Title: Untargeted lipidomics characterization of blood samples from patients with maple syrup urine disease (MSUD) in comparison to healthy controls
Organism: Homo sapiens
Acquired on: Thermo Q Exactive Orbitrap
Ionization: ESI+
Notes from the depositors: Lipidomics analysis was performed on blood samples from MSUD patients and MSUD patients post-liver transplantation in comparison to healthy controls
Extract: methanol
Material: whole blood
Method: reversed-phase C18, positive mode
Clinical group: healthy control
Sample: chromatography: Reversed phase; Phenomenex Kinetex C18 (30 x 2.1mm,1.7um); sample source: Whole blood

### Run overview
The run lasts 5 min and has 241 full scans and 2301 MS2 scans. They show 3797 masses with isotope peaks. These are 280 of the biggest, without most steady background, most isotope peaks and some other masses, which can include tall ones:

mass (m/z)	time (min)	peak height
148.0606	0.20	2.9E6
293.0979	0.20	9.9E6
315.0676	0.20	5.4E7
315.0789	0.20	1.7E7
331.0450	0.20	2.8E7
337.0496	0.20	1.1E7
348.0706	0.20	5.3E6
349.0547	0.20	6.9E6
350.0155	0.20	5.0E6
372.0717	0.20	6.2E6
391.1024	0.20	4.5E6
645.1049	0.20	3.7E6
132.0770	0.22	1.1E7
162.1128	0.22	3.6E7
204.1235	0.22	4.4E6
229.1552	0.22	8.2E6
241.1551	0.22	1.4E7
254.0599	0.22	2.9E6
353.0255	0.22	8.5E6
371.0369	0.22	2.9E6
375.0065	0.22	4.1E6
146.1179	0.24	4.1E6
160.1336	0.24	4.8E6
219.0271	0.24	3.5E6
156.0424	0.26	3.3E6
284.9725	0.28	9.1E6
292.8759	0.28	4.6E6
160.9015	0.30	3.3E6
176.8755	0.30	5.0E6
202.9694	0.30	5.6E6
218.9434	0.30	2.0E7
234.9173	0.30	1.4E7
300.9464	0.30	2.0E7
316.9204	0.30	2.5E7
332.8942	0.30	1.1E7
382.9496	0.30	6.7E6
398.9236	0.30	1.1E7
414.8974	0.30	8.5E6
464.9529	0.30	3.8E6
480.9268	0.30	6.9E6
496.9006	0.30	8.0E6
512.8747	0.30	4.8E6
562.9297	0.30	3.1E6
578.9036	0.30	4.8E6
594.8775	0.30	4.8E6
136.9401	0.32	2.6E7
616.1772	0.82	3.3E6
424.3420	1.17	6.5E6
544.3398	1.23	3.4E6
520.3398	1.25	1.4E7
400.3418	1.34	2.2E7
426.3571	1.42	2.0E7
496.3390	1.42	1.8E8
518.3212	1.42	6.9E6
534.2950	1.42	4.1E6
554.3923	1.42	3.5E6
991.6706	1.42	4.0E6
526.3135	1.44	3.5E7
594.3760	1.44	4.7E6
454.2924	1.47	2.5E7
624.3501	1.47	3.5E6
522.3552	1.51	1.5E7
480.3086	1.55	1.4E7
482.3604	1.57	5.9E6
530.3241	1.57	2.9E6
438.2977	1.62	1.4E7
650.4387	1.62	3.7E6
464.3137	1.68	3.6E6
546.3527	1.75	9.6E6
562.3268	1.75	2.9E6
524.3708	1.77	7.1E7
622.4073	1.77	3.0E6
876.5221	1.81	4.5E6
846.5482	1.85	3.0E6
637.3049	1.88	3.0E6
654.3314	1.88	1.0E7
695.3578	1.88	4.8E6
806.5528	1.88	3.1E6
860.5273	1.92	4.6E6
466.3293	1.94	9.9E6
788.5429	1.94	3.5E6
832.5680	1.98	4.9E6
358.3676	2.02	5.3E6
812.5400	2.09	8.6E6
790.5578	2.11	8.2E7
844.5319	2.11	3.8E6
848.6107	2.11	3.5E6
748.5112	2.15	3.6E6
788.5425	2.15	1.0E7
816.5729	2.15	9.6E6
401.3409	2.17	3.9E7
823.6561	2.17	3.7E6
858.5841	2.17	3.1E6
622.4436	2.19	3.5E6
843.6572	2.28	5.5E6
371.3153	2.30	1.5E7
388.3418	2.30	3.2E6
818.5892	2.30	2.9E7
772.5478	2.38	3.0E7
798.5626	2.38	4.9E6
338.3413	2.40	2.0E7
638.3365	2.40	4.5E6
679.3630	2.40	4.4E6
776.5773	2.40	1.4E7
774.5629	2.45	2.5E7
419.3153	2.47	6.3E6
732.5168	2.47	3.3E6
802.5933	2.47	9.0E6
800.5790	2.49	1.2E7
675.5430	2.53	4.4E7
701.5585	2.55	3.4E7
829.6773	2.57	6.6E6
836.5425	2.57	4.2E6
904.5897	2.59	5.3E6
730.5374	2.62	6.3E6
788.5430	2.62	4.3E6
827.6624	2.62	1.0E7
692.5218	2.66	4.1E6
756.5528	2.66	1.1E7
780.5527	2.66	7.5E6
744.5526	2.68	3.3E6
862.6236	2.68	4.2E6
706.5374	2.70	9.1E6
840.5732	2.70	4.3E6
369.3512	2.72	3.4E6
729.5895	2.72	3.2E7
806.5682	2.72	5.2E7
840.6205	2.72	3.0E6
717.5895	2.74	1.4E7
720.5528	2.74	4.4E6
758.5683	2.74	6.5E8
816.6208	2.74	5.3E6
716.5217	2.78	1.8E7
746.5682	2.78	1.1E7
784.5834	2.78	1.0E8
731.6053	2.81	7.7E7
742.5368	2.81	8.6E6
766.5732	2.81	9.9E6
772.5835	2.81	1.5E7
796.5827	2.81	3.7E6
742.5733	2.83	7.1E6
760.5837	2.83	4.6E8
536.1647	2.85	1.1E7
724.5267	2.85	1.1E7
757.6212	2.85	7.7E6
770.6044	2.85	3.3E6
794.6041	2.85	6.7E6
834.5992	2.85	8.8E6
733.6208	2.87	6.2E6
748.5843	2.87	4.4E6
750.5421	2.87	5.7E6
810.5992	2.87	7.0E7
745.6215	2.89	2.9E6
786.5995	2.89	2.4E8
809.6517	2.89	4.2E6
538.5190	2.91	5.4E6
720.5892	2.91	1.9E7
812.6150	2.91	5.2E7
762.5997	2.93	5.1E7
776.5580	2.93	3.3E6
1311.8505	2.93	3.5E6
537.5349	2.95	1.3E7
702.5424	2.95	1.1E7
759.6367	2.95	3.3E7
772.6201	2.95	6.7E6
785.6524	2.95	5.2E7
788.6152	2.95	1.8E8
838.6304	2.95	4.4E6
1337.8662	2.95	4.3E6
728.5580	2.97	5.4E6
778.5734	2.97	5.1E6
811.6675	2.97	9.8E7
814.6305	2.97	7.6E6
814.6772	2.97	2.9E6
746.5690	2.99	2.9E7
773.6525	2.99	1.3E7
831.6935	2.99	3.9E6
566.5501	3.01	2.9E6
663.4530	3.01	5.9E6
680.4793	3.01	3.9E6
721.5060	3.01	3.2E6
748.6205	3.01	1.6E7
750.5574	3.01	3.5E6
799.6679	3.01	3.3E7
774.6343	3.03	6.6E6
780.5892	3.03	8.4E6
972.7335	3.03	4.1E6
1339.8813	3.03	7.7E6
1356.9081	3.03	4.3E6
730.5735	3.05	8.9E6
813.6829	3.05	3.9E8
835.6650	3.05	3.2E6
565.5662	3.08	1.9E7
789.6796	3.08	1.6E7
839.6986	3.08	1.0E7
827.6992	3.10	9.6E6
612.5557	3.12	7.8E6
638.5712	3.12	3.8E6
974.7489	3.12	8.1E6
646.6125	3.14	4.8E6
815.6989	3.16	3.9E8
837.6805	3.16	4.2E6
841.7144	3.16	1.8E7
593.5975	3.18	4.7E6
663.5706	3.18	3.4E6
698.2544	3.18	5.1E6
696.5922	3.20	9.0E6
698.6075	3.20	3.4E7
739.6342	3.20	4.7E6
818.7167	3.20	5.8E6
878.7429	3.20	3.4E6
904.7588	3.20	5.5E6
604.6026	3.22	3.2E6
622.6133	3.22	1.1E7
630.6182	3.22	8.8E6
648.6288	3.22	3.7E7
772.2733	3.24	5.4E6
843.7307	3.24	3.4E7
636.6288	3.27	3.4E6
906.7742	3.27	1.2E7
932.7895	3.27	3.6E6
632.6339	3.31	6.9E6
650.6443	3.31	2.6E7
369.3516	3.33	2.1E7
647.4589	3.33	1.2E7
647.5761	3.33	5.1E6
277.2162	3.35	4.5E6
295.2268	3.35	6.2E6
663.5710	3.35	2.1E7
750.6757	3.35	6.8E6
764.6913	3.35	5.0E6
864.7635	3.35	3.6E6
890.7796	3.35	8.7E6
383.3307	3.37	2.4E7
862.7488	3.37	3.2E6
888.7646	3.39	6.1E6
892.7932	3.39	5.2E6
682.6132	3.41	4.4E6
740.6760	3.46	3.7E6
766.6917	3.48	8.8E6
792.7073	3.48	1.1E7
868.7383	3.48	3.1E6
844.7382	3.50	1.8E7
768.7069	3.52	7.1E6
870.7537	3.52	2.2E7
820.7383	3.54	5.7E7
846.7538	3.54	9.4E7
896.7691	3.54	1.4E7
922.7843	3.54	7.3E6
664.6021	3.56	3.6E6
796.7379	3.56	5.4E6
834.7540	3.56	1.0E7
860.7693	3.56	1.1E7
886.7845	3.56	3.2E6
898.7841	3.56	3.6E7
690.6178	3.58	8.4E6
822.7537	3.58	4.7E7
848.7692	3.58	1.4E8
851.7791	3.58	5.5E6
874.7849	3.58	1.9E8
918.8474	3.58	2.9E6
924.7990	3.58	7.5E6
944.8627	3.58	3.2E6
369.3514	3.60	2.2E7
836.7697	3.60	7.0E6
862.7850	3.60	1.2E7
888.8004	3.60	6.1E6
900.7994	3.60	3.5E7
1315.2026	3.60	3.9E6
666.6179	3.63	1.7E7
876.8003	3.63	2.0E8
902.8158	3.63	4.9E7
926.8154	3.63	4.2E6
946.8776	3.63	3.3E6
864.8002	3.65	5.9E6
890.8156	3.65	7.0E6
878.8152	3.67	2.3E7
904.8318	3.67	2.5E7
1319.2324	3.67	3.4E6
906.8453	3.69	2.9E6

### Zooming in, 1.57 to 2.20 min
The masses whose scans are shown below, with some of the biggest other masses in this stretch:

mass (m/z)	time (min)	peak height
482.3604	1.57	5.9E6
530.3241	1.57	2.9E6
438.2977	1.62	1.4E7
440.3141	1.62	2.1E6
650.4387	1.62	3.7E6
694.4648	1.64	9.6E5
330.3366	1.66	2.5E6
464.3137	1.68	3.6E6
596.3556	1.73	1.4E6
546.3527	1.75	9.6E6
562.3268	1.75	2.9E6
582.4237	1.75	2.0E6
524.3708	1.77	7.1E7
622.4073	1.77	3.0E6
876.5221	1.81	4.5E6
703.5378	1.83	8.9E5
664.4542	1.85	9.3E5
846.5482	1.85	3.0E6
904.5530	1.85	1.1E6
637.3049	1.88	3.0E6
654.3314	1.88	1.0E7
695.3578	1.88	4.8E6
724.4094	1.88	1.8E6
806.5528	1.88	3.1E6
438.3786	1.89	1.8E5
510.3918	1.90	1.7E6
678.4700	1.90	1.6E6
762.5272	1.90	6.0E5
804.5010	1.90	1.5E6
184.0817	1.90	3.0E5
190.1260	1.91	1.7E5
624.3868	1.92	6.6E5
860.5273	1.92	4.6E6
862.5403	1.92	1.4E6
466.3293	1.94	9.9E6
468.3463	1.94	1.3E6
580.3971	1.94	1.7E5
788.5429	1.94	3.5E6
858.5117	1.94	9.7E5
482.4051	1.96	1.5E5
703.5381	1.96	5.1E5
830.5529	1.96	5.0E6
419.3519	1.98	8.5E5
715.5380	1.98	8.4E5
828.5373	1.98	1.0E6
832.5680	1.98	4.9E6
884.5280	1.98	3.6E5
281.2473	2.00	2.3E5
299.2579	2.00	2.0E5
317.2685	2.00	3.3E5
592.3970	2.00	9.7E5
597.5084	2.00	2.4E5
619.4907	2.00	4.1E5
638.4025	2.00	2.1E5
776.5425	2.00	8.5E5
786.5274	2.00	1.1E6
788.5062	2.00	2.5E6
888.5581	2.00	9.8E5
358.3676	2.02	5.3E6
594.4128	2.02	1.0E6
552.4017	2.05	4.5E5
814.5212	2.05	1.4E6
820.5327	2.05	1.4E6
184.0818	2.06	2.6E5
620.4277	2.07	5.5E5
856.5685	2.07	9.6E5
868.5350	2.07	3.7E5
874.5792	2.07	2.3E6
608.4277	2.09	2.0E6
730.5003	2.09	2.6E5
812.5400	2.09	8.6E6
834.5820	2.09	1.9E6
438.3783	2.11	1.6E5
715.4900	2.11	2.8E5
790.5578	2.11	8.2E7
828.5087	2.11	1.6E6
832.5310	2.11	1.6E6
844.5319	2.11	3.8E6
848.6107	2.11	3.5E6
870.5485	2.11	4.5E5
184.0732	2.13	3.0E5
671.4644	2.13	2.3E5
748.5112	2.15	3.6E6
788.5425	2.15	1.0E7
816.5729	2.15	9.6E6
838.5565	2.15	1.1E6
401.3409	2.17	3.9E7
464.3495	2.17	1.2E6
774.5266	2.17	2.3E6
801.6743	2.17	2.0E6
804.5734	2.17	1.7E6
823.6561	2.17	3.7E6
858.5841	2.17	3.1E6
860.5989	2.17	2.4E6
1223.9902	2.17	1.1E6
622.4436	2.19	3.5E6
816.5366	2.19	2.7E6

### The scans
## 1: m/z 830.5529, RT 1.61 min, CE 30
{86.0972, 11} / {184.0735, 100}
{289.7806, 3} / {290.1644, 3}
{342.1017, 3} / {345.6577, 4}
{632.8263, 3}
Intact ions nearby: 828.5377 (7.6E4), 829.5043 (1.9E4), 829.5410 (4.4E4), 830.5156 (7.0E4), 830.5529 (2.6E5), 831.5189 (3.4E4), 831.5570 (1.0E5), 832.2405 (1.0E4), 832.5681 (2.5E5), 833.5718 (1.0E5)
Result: C44H81NO11P+; most likely C44H80NO11P as [M+H]+. No structure assigned. Confidence 0.73.
Assigned peaks: 86.0972 C5H12N+ | 184.0735 C5H15NO4P+
Structure candidates for C44H80NO11P [M+H]+, most likely first: p-isopge2-pc, CCCCCCCCCCCCCCCC(=O)OCC(COP(=O)([O-])OCC[N+](C)(C)C)OC(=O)CCCC=CCC1C(=O)CC(O)C1C=CC(O)CCCCC (11%) | other (89%)

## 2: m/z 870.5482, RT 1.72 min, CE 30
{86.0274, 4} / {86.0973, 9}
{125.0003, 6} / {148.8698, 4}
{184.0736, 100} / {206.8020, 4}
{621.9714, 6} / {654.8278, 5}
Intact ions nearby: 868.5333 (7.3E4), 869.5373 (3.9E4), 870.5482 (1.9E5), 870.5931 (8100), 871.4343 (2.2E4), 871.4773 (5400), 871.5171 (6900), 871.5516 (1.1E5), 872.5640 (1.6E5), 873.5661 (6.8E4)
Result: Tentative composition C46H81NO12P+. Confidence 0.76.
Assigned peaks: 86.0973 C5H12N+ | 125.0003 C2H6O4P+ | 184.0736 C5H15NO4P+
Structure candidates, most likely first: CCCCCC(O)C=CC1C(=O)CC(O)C1CCCCCCC(=O)OC(COC(=O)CCCCCCCCc1oc(CCC)c(C)c1C)COP(=O)(O)OCC[N+](C)(C)C as [M+H]+ (15%) | CCCCCC(O)C=CC1C(=O)CC(O)C1CCCCCCC(=O)OCC(COP(=O)(O)OCC[N+](C)(C)C)OC(=O)CCCCCCCCc1oc(CCC)c(C)c1C as [M+H]+ (8%) | CCC=CCC(C=CC1C2CC(OO2)C1CC=CCCCC(=O)OC(COC(=O)CCCCCCCC=CCCCCCCCC)COP(=O)([O-])OCC[N+](C)(C)C)OO as [M+H]+ (3%) | other (74%)

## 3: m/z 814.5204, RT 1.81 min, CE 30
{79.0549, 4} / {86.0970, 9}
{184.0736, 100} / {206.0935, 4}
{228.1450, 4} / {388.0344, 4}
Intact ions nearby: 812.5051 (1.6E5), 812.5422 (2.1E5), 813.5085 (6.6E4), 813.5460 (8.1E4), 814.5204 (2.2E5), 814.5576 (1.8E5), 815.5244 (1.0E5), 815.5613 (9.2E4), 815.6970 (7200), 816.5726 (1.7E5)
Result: Tentative composition C43H77NO11P+. Confidence 0.68.
Assigned peaks: 79.0549 C6H7+ | 86.0970 C5H12N+ | 184.0736 C5H15NO4P+

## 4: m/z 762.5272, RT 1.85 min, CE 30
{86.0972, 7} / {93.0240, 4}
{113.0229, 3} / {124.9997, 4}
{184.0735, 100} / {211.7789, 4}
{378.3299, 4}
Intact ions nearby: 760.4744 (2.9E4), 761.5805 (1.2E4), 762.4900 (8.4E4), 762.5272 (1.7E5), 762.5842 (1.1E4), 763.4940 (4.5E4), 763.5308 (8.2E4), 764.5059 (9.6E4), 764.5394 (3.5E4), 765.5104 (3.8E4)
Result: C40H77NO10P+; most likely C40H76NO10P as [M+H]+. No structure assigned. Confidence 0.95. Class: Glycerophospholipids.
Assigned peaks: 86.0972 C5H12N+ | 124.9997 C2H6O4P+ | 184.0735 C5H15NO4P+

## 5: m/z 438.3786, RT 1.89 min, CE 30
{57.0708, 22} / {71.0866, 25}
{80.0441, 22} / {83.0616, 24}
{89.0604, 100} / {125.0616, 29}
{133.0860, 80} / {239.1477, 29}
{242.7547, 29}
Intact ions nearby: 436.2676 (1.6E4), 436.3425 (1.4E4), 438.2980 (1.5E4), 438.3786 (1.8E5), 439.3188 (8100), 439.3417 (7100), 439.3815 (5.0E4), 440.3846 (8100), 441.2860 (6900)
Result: C23H52NO6+; most likely C23H48O6 as [M+NH4]+. No structure assigned. Confidence 0.89. Class: Organooxygen compounds.
Assigned peaks: 57.0708 C4H9+ | 71.0866 C5H11+
Structure candidates for C23H48O6 [M+NH4]+, most likely first: 2-[2-[2-[2-(2-tridecoxyethoxy)ethoxy]ethoxy]ethoxy]ethanol, CCCCCCCCCCCCCOCCOCCOCCOCCOCCO (19%) | CCCCCCCCCCCC(C)OCCOCCOCCOCCOCCO (in silico) (13%) | other (68%)

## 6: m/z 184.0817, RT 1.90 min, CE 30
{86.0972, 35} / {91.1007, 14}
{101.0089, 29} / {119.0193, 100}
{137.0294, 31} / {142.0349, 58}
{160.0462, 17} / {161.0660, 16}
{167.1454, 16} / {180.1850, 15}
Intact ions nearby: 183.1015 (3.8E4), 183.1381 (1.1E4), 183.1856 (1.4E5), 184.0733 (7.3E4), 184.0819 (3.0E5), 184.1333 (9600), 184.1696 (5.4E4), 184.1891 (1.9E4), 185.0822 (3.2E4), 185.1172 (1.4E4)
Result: Reads as magnesium adduct ion (MgC7H14NO3+). Confidence 0.67.

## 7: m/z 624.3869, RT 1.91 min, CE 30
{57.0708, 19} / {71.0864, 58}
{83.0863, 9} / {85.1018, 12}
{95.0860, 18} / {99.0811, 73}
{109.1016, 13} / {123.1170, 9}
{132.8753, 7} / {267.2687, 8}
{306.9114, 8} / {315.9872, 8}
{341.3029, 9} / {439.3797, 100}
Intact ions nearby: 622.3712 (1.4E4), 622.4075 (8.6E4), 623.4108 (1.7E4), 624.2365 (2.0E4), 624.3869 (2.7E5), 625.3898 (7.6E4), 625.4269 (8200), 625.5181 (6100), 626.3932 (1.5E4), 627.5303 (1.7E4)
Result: Level 3: PS 24:0 | C30H58NO10P | [M+H]+.
Assigned peaks: 57.0708 C4H9+ | 71.0864 C5H11+ | 83.0863 C6H11+ | 85.1018 C6H13+ | 95.0860 C7H11+ | 99.0811 C6H11O+ | 109.1016 C8H13+ | 123.1170 C9H15+ | 267.2687 C18H35O+ | 439.3797 C27H51O4+

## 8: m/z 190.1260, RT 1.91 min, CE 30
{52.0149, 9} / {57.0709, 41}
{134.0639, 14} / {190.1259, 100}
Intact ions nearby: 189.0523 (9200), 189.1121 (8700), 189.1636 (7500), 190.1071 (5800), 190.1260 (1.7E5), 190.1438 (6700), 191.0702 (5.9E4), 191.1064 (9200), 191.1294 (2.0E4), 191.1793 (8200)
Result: Ion formula C9H20NOS+; adduct and structure open. Confidence 0.97.
Assigned peaks: 57.0709 C4H9+ | 134.0639 C5H12NOS+ loss of C4H8 | 190.1259 C9H20NOS+ (precursor)

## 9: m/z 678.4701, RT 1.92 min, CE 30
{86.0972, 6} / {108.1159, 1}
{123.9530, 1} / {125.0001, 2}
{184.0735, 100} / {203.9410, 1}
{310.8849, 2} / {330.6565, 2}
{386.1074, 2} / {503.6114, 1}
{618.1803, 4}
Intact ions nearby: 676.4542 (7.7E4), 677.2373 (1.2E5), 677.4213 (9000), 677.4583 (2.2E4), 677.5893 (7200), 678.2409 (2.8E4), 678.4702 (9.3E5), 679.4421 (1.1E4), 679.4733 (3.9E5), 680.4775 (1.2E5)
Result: C35H69NO9P+; most likely C35H68NO9P as [M+H]+. No structure assigned. Confidence 0.80. Class: Glycerophospholipids.
Assigned peaks: 86.0972 C5H12N+ | 184.0735 C5H15NO4P+

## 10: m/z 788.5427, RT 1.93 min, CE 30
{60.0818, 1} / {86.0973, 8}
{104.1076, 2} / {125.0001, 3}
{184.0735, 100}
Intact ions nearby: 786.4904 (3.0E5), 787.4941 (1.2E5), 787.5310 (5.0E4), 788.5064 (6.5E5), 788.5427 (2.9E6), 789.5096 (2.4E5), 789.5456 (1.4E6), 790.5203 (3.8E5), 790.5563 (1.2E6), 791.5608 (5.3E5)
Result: Probably PS 36:2, C42H78NO10P, as [M+H]+. Confidence 0.85.
Assigned peaks: 86.0973 C5H12N+ | 184.0735 C5H15NO4P+

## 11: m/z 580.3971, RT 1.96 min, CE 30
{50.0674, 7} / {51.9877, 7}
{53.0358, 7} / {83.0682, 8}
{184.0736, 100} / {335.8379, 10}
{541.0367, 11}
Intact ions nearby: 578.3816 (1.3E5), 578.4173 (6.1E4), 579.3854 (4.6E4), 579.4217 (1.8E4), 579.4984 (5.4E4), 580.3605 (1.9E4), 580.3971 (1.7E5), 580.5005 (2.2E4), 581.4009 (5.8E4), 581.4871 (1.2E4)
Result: Probably PC 21:0, C29H58NO8P, as [M+H]+. Confidence 0.72.
Assigned peaks: 184.0736 C5H15NO4P+

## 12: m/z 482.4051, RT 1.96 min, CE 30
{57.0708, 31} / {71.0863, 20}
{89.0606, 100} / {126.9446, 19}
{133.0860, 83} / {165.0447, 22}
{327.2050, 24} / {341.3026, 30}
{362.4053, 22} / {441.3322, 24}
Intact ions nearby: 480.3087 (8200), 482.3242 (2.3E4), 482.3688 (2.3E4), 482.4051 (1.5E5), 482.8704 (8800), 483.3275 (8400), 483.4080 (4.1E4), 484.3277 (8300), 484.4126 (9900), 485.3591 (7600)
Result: Tentatively CCCCCCCCCCCCCOCCOCCOCCOCCOCCOCCO or a related isomer (C25H52O7, [M+NH4]+). Confidence 0.51. Class: Organooxygen compounds.
Assigned peaks: 57.0708 C4H9+ | 71.0863 C5H11+
Structure candidates for C25H52O7 [M+NH4]+, most likely first: CCCCCCCCCCCCCOCCOCCOCCOCCOCCOCCO (29%) | CC(C)CCCCCCCCCCOCCOCCOCCOCCOCCOCCO (4%) | other (67%)

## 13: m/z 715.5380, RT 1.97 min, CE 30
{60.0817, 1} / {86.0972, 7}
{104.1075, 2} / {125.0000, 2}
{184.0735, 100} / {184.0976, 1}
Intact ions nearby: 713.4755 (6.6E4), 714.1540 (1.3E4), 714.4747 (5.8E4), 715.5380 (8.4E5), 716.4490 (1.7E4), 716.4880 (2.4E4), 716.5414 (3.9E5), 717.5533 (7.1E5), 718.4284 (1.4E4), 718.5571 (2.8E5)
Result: Formula candidates: C39H76N2O7P+ 0.85. If right, neutral C39H75N2O7P, [M+H]+. If C39H76N2O7P+: fragment formulas: 184.0735 C5H15NO4P+, 86.0972 C5H12N+.

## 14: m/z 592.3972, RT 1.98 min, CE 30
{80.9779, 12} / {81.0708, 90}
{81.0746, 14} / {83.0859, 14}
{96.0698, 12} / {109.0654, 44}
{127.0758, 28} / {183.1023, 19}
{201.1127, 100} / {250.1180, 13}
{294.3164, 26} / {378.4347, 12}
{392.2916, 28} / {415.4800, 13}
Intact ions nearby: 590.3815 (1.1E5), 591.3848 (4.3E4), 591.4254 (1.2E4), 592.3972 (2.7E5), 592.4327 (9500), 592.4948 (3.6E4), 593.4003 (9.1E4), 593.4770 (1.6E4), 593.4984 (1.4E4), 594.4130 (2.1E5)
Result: Tentative composition C30H59NO8P+. Confidence 0.72.
Assigned peaks: 81.0708 C6H9+ | 83.0859 C6H11+ | 109.0654 C7H9O+ | 127.0758 C7H11O2+ | 183.1023 C10H15O3+ | 201.1127 C10H17O4+ | 294.3164 C20H40N+

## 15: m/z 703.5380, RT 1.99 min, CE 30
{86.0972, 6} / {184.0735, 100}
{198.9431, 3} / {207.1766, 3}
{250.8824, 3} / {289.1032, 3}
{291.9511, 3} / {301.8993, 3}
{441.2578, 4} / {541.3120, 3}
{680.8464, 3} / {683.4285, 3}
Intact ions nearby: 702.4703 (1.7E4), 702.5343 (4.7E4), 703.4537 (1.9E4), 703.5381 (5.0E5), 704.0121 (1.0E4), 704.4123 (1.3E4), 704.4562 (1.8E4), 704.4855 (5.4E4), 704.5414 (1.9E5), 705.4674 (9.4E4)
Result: Probably PC O-30:3, C38H72NO7P, as [M+NH4]+. Confidence 0.71.
Assigned peaks: 86.0972 C5H12N+ | 184.0735 C5H15NO4P+

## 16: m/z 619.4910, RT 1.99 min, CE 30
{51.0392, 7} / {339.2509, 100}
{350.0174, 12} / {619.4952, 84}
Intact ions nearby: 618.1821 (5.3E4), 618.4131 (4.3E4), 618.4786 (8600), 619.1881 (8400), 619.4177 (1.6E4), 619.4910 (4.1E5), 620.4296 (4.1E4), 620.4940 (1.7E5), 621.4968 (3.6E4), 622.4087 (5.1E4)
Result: Tentative composition C36H68NaO6+.

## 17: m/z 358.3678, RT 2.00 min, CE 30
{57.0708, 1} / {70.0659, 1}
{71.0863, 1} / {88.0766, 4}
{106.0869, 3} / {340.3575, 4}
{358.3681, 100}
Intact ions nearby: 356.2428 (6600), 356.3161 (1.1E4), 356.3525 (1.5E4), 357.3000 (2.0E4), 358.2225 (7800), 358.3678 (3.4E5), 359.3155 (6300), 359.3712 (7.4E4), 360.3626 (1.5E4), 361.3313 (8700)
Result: Ion formula C22H48NO2+; adduct and structure open. Confidence 1.00.
Assigned peaks: 57.0708 C4H9+ | 71.0863 C5H11+ | 358.3681 C22H48NO2+ (precursor)

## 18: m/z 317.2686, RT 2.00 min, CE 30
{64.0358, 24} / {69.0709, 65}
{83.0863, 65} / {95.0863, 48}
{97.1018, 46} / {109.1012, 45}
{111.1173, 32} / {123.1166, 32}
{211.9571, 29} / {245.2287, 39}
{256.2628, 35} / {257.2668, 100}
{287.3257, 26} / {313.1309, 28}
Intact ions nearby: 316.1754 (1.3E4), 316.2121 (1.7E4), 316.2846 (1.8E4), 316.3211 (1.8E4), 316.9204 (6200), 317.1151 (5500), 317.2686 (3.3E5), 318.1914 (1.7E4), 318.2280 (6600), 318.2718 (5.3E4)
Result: Ion formula C18H37O4+; adduct and structure open. Confidence 0.98. Class: Fatty Acyls.
Assigned peaks: 69.0709 C5H9+ | 83.0863 C6H11+ | 95.0863 C7H11+ | 97.1018 C7H13+ | 109.1012 C8H13+ | 111.1173 C8H15+ | 123.1166 C9H15+ | 245.2287 C18H29+
Structure candidates for C18H36O4 [M+H]+, most likely first: 9,10-Dihydroxystearic acid, CCCCCCCCC(O)C(O)CCCCCCCC(=O)O (9%) | 12,18-dihydroxyoctadecanoate, O=C(O)CCCCCCCCCCC(O)CCCCCCO (5%) | 3,18-dihydroxyoctadecanoate, O=C(O)CC(O)CCCCCCCCCCCCCCCO (5%) | other (81%)

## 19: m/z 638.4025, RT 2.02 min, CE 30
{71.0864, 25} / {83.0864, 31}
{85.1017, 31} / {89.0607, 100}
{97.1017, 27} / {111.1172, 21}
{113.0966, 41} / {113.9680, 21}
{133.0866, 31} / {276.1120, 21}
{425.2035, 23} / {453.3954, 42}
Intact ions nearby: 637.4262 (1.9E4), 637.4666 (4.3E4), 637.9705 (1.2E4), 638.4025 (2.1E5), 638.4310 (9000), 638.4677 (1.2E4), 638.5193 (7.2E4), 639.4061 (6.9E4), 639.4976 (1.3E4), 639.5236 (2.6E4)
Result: PS 25:0, C31H60NO10P, [M+H]+; phosphatidylserine by its class-specific fragments. Only the total of carbons and double bonds is known.
Assigned peaks: 71.0864 C5H11+ | 83.0864 C6H11+ | 85.1017 C6H13+ | 89.0607 C4H9O2+ | 97.1017 C7H13+ | 111.1172 C8H15+ | 113.0966 C7H13O+ | 133.0866 C6H13O3+ | 453.3954 C28H53O4+

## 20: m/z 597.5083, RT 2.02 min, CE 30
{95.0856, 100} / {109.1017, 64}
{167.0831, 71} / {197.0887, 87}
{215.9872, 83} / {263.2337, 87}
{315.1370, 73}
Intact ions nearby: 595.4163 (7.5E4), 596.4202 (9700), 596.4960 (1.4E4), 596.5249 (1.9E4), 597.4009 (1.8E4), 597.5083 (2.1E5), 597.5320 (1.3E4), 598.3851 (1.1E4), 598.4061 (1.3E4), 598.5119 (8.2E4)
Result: Tentative composition C36H69O6+.

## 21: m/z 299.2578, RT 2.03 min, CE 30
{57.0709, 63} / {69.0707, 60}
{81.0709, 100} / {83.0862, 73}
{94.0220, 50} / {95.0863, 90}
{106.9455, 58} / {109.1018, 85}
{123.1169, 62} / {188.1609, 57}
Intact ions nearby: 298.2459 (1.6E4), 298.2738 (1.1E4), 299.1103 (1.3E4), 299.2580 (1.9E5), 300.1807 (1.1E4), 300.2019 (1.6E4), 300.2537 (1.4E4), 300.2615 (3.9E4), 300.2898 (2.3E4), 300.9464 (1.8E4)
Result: Ion formula C18H35O3+; adduct and structure open. Confidence 0.98.
Assigned peaks: 57.0709 C4H9+ | 69.0707 C5H9+ | 81.0709 C6H9+ | 83.0862 C6H11+ | 95.0863 C7H11+ | 109.1018 C8H13+ | 123.1169 C9H15+

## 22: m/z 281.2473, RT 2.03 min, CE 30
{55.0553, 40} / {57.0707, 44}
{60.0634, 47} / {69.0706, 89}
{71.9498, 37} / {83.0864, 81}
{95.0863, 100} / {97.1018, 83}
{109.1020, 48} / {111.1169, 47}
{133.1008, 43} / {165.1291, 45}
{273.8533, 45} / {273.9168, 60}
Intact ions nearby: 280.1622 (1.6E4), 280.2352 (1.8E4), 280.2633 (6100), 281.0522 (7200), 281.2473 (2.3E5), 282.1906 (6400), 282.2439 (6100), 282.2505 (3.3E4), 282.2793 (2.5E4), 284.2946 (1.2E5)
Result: Ion formula C18H33O2+; adduct and structure open. Confidence 1.00.
Assigned peaks: 55.0553 C4H7+ | 57.0707 C4H9+ | 69.0706 C5H9+ | 83.0864 C6H11+ | 95.0863 C7H11+ | 97.1018 C7H13+ | 109.1020 C8H13+ | 111.1169 C8H15+ | 165.1291 C11H17O+

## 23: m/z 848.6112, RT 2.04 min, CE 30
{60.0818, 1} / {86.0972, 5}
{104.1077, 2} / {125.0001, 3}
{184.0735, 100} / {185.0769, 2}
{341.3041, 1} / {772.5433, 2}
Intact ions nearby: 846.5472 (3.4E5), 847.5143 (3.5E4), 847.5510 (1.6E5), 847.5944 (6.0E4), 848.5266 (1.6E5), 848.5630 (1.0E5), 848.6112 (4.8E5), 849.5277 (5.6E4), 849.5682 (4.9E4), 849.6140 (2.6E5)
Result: C49H87NO8P+; most likely C49H86NO8P as [M+H]+. No structure assigned. Confidence 0.98. Class: Glycerophospholipids.
Assigned peaks: 86.0972 C5H12N+ | 184.0735 C5H15NO4P+

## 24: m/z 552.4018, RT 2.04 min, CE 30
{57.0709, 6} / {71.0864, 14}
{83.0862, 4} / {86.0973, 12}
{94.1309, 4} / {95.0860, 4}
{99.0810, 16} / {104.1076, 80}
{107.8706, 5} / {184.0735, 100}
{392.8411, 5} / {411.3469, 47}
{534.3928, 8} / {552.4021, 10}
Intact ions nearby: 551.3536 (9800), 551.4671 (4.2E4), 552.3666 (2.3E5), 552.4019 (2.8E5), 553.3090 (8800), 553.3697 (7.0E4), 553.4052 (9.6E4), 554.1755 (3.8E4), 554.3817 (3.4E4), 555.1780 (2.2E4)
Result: LPC 20:0, C28H58NO7P, [M+H]+; lysophosphatidylcholine by its class-specific fragments.
Assigned peaks: 57.0709 C4H9+ | 71.0864 C5H11+ | 83.0862 C6H11+ | 86.0973 C5H12N+ | 95.0860 C7H11+ | 99.0810 C6H11O+ | 104.1076 C5H14NO+ | 184.0735 C5H15NO4P+ | 534.3928 C28H57NO6P+ loss of H2O | 552.4021 C28H59NO7P+ (precursor)

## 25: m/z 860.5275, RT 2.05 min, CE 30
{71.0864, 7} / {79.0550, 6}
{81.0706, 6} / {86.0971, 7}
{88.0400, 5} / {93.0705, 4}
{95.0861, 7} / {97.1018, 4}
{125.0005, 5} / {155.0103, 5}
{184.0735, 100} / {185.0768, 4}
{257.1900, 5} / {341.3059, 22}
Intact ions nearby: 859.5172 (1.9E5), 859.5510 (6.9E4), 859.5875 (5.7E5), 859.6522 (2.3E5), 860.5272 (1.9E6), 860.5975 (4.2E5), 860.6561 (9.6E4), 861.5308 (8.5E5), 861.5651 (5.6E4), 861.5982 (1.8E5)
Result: Tentative composition C44H79NO13P+. Confidence 0.70.
Assigned peaks: 71.0864 C5H11+ | 79.0550 C6H7+ | 81.0706 C6H9+ | 86.0971 C5H12N+ | 88.0400 C3H6NO2+ | 93.0705 C7H9+ | 95.0861 C7H11+ | 97.1018 C7H13+ | 125.0005 C2H6O4P+ | 155.0103 C3H8O5P+ | 184.0735 C5H15NO4P+ | 341.3059 C21H41O3+

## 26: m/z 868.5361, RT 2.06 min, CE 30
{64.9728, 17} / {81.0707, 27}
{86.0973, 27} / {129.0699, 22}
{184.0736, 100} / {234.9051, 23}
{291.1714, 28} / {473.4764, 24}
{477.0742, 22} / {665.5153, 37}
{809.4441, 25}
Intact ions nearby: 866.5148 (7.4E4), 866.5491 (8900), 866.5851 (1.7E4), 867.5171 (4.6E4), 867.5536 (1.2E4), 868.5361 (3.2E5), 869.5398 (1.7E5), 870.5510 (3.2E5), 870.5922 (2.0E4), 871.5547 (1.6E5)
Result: Fragments with one fitting formula: 86.0973 C5H12N+, 81.0707 C6H9+.

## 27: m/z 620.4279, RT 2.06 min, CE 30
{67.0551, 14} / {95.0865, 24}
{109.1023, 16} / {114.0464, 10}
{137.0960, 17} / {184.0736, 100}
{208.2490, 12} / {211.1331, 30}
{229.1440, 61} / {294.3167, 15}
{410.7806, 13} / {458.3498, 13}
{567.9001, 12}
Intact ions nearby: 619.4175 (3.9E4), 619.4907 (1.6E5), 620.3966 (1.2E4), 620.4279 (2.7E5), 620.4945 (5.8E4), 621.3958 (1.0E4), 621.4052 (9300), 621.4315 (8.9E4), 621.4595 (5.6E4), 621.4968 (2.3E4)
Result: Lipid: PC 24:1 (C32H62NO8P, [M+H]+).
Assigned peaks: 67.0551 C5H7+ | 95.0865 C7H11+ | 109.1023 C8H13+ | 137.0960 C9H13O+ | 184.0736 C5H15NO4P+ | 211.1331 C12H19O3+ | 229.1440 C12H21O4+ | 294.3167 C20H40N+

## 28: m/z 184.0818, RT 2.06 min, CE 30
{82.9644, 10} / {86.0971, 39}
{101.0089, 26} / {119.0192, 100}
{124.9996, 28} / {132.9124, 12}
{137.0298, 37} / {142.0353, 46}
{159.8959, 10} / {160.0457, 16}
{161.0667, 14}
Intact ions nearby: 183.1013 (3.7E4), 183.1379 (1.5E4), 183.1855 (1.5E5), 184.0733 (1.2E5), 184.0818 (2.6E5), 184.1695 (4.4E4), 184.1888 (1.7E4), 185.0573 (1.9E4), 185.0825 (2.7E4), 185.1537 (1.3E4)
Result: Precursor loses C3H6 to 142.0353.

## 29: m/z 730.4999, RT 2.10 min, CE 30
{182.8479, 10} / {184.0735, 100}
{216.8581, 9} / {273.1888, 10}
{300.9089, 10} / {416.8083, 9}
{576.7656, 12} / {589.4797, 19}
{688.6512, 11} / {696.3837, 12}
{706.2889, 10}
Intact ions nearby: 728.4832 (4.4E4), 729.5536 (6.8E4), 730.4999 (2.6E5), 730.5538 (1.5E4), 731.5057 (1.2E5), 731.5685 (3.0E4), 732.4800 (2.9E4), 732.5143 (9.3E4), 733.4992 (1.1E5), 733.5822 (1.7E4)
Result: Tentative composition C39H73NO9P+. This scan alone may not settle the call. Confidence 0.70.
Assigned peaks: 184.0735 C5H15NO4P+ | 589.4797 C37H66O3P+

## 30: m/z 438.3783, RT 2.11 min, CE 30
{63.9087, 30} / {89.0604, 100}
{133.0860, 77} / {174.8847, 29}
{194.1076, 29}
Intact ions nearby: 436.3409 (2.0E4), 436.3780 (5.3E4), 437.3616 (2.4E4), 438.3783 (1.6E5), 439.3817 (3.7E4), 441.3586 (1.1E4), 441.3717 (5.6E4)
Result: Tentative composition C23H52NO6+. Confidence 0.53.

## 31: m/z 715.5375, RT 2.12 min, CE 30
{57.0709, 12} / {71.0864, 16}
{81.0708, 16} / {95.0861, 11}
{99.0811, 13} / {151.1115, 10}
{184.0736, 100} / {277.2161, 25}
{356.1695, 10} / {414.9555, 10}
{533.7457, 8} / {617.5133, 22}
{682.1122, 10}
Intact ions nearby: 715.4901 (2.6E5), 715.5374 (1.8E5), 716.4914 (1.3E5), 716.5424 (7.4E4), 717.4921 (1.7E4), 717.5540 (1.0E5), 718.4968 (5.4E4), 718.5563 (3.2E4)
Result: Fragments with one fitting formula: 99.0811 C6H11O+, 95.0861 C7H11+, 81.0708 C6H9+, 71.0864 C5H11+. The spectrum may be mixed.

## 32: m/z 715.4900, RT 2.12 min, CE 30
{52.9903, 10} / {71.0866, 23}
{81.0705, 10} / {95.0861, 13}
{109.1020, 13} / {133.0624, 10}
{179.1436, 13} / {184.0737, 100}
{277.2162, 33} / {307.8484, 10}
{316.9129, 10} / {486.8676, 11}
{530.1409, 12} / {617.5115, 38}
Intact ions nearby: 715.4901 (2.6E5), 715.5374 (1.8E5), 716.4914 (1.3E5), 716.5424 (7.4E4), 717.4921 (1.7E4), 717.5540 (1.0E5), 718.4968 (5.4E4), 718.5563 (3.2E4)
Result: Fragments with one fitting formula: 109.1020 C8H13+, 95.0861 C7H11+, 81.0705 C6H9+.

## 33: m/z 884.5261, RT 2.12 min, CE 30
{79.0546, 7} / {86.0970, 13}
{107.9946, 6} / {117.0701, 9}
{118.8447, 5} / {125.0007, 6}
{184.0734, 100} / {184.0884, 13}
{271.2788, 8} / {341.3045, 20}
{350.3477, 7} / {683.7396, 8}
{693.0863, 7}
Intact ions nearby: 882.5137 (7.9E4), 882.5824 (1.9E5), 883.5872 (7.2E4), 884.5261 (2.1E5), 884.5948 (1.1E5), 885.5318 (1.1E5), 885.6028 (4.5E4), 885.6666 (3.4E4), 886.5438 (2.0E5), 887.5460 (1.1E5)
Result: Fragments with one fitting formula: 117.0701 C9H9+, 86.0970 C5H12N+, 79.0546 C6H7+.

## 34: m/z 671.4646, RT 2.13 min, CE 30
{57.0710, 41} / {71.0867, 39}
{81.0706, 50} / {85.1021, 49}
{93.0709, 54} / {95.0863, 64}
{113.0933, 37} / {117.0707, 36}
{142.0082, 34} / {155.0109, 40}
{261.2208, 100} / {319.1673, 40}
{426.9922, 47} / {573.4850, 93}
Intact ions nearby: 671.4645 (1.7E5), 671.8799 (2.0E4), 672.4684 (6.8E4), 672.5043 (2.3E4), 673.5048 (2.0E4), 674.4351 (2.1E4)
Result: Tentative composition C37H68O8P+. Confidence 0.71.
Assigned peaks: 57.0710 C4H9+ | 71.0867 C5H11+ | 81.0706 C6H9+ | 85.1021 C6H13+ | 93.0709 C7H9+ | 95.0863 C7H11+ | 117.0707 C9H9+ | 155.0109 C3H8O5P+ | 319.1673 C15H28O5P+

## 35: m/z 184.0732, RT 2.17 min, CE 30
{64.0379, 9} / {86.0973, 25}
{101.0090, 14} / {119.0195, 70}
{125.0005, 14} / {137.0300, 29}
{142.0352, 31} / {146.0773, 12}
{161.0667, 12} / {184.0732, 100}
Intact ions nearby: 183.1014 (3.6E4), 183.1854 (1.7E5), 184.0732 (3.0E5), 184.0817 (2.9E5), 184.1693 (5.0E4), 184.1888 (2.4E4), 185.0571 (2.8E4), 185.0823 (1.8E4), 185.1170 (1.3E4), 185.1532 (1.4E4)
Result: This mass peaks at the same time as that of scan 2, which has this ion among its fragments, so it may be a piece broken off in the ion source. Without that clue: Ion formula C5H15NO4P+; adduct and structure open. This scan alone may not settle the call. The spectrum may be mixed.

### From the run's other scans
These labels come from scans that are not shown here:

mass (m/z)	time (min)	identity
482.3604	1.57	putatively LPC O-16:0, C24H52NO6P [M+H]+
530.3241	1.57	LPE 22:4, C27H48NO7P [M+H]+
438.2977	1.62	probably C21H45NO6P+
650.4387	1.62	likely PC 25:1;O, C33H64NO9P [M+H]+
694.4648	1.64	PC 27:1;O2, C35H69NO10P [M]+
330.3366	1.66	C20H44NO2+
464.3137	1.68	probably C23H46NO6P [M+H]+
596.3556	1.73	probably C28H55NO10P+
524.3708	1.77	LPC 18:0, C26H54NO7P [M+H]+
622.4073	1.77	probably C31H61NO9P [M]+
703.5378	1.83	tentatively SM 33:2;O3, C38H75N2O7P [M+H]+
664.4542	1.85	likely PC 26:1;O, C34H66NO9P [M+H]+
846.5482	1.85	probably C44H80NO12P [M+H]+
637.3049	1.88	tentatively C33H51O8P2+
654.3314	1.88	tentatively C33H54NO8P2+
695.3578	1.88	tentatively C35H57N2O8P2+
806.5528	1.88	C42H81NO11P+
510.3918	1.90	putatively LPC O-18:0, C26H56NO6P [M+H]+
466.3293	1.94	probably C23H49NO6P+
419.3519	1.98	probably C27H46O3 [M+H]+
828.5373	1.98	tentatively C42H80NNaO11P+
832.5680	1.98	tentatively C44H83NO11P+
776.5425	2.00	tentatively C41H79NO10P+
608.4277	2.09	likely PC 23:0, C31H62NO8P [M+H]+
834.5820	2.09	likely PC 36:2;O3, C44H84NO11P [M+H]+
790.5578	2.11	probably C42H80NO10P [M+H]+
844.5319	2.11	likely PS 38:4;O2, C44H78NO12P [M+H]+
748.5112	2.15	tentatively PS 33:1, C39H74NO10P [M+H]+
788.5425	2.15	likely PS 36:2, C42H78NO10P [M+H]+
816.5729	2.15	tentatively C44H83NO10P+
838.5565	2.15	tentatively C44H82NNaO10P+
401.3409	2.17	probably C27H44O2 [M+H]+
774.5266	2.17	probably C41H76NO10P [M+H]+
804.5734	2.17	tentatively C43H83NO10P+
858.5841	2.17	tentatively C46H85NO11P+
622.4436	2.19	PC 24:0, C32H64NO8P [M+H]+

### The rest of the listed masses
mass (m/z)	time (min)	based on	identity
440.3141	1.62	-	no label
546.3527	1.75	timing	probably [M+Na]+ of the molecule that gives 524.3708 (LPC 18:0)
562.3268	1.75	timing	probably [M+K]+ of the molecule that gives 524.3708 (LPC 18:0)
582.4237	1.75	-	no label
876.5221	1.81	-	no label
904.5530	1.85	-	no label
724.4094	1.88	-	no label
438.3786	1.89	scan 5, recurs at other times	probably C23H48O6 [M+NH4]+ (perhaps background, or a peak's tail)
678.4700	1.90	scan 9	probably C35H68NO9P [M+H]+
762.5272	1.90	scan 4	probably C40H76NO10P [M+H]+
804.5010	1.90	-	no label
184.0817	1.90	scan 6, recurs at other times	probably a magnesium adduct ion (perhaps background, or a peak's tail)
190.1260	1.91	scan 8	C9H20NOS+
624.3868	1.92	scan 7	PS 24:0, C30H58NO10P [M+H]+
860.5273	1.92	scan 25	tentatively C44H79NO13P+
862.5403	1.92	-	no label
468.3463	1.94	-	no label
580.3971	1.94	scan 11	likely PC 21:0, C29H58NO8P [M+H]+
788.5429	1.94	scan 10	likely PS 36:2, C42H78NO10P [M+H]+
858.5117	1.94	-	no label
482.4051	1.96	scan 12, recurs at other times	tentatively CCCCCCCCCCCCCOCCOCCOCCOCCOCCOCCO or an isomer, C25H52O7 [M+NH4]+, usually a lab contaminant (perhaps background, or a peak's tail)
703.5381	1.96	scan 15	likely PC O-30:3, C38H72NO7P [M+NH4]+
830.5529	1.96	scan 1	probably C44H80NO11P [M+H]+
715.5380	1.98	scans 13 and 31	no label
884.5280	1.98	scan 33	no label
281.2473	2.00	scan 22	C18H33O2+
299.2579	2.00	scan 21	C18H35O3+
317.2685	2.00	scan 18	C18H37O4+
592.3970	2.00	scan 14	tentatively C30H59NO8P+
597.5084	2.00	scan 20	tentatively C36H69O6+
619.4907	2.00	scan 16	tentatively C36H68NaO6+
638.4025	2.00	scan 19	PS 25:0, C31H60NO10P [M+H]+
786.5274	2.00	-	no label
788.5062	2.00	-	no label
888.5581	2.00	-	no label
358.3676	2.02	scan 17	C22H48NO2+
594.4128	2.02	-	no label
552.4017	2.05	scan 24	LPC 20:0, C28H58NO7P [M+H]+
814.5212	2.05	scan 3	tentatively C43H77NO11P+
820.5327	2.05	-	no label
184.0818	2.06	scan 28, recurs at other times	no label (perhaps background, or a peak's tail)
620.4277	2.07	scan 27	PC 24:1, C32H62NO8P [M+H]+
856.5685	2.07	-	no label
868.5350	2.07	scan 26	no label
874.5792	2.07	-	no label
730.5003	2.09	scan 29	tentatively C39H73NO9P+
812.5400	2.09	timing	probably [M+Na]+ of the molecule that gives 790.5578 (C42H80NO10P)
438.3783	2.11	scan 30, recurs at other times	tentatively C23H52NO6+ (perhaps background, or a peak's tail)
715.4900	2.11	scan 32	no label
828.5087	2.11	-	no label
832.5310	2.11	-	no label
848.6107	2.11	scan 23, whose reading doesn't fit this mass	no label
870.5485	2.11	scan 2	tentatively C46H81NO12P+
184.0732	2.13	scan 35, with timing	C5H15NO4P+, probably an in-source fragment of the molecule that gives 870.5485 (tentatively C46H81NO12P+)
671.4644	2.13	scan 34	tentatively C37H68O8P+
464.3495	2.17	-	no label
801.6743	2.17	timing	probably [2M+H]+ of the molecule that gives 401.3409 (C27H44O2)
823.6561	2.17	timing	probably [2M+Na]+ of the molecule that gives 401.3409 (C27H44O2)
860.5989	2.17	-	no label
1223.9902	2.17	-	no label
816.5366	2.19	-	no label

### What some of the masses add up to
- At 1.77 min, 3 masses probably come from one molecule, LPC 18:0 (C26H54NO7P): 524.3708 [M+H]+, 546.3527 [M+Na]+ and 562.3268 [M+K]+.
- At 2.11 min, 2 masses probably come from one molecule, C42H80NO10P: 790.5578 [M+H]+ and 812.5400 [M+Na]+.
- At 2.17 min, 3 masses probably come from one molecule, C27H44O2: 401.3409 [M+H]+, 801.6743 [2M+H]+ and 823.6561 [2M+Na]+.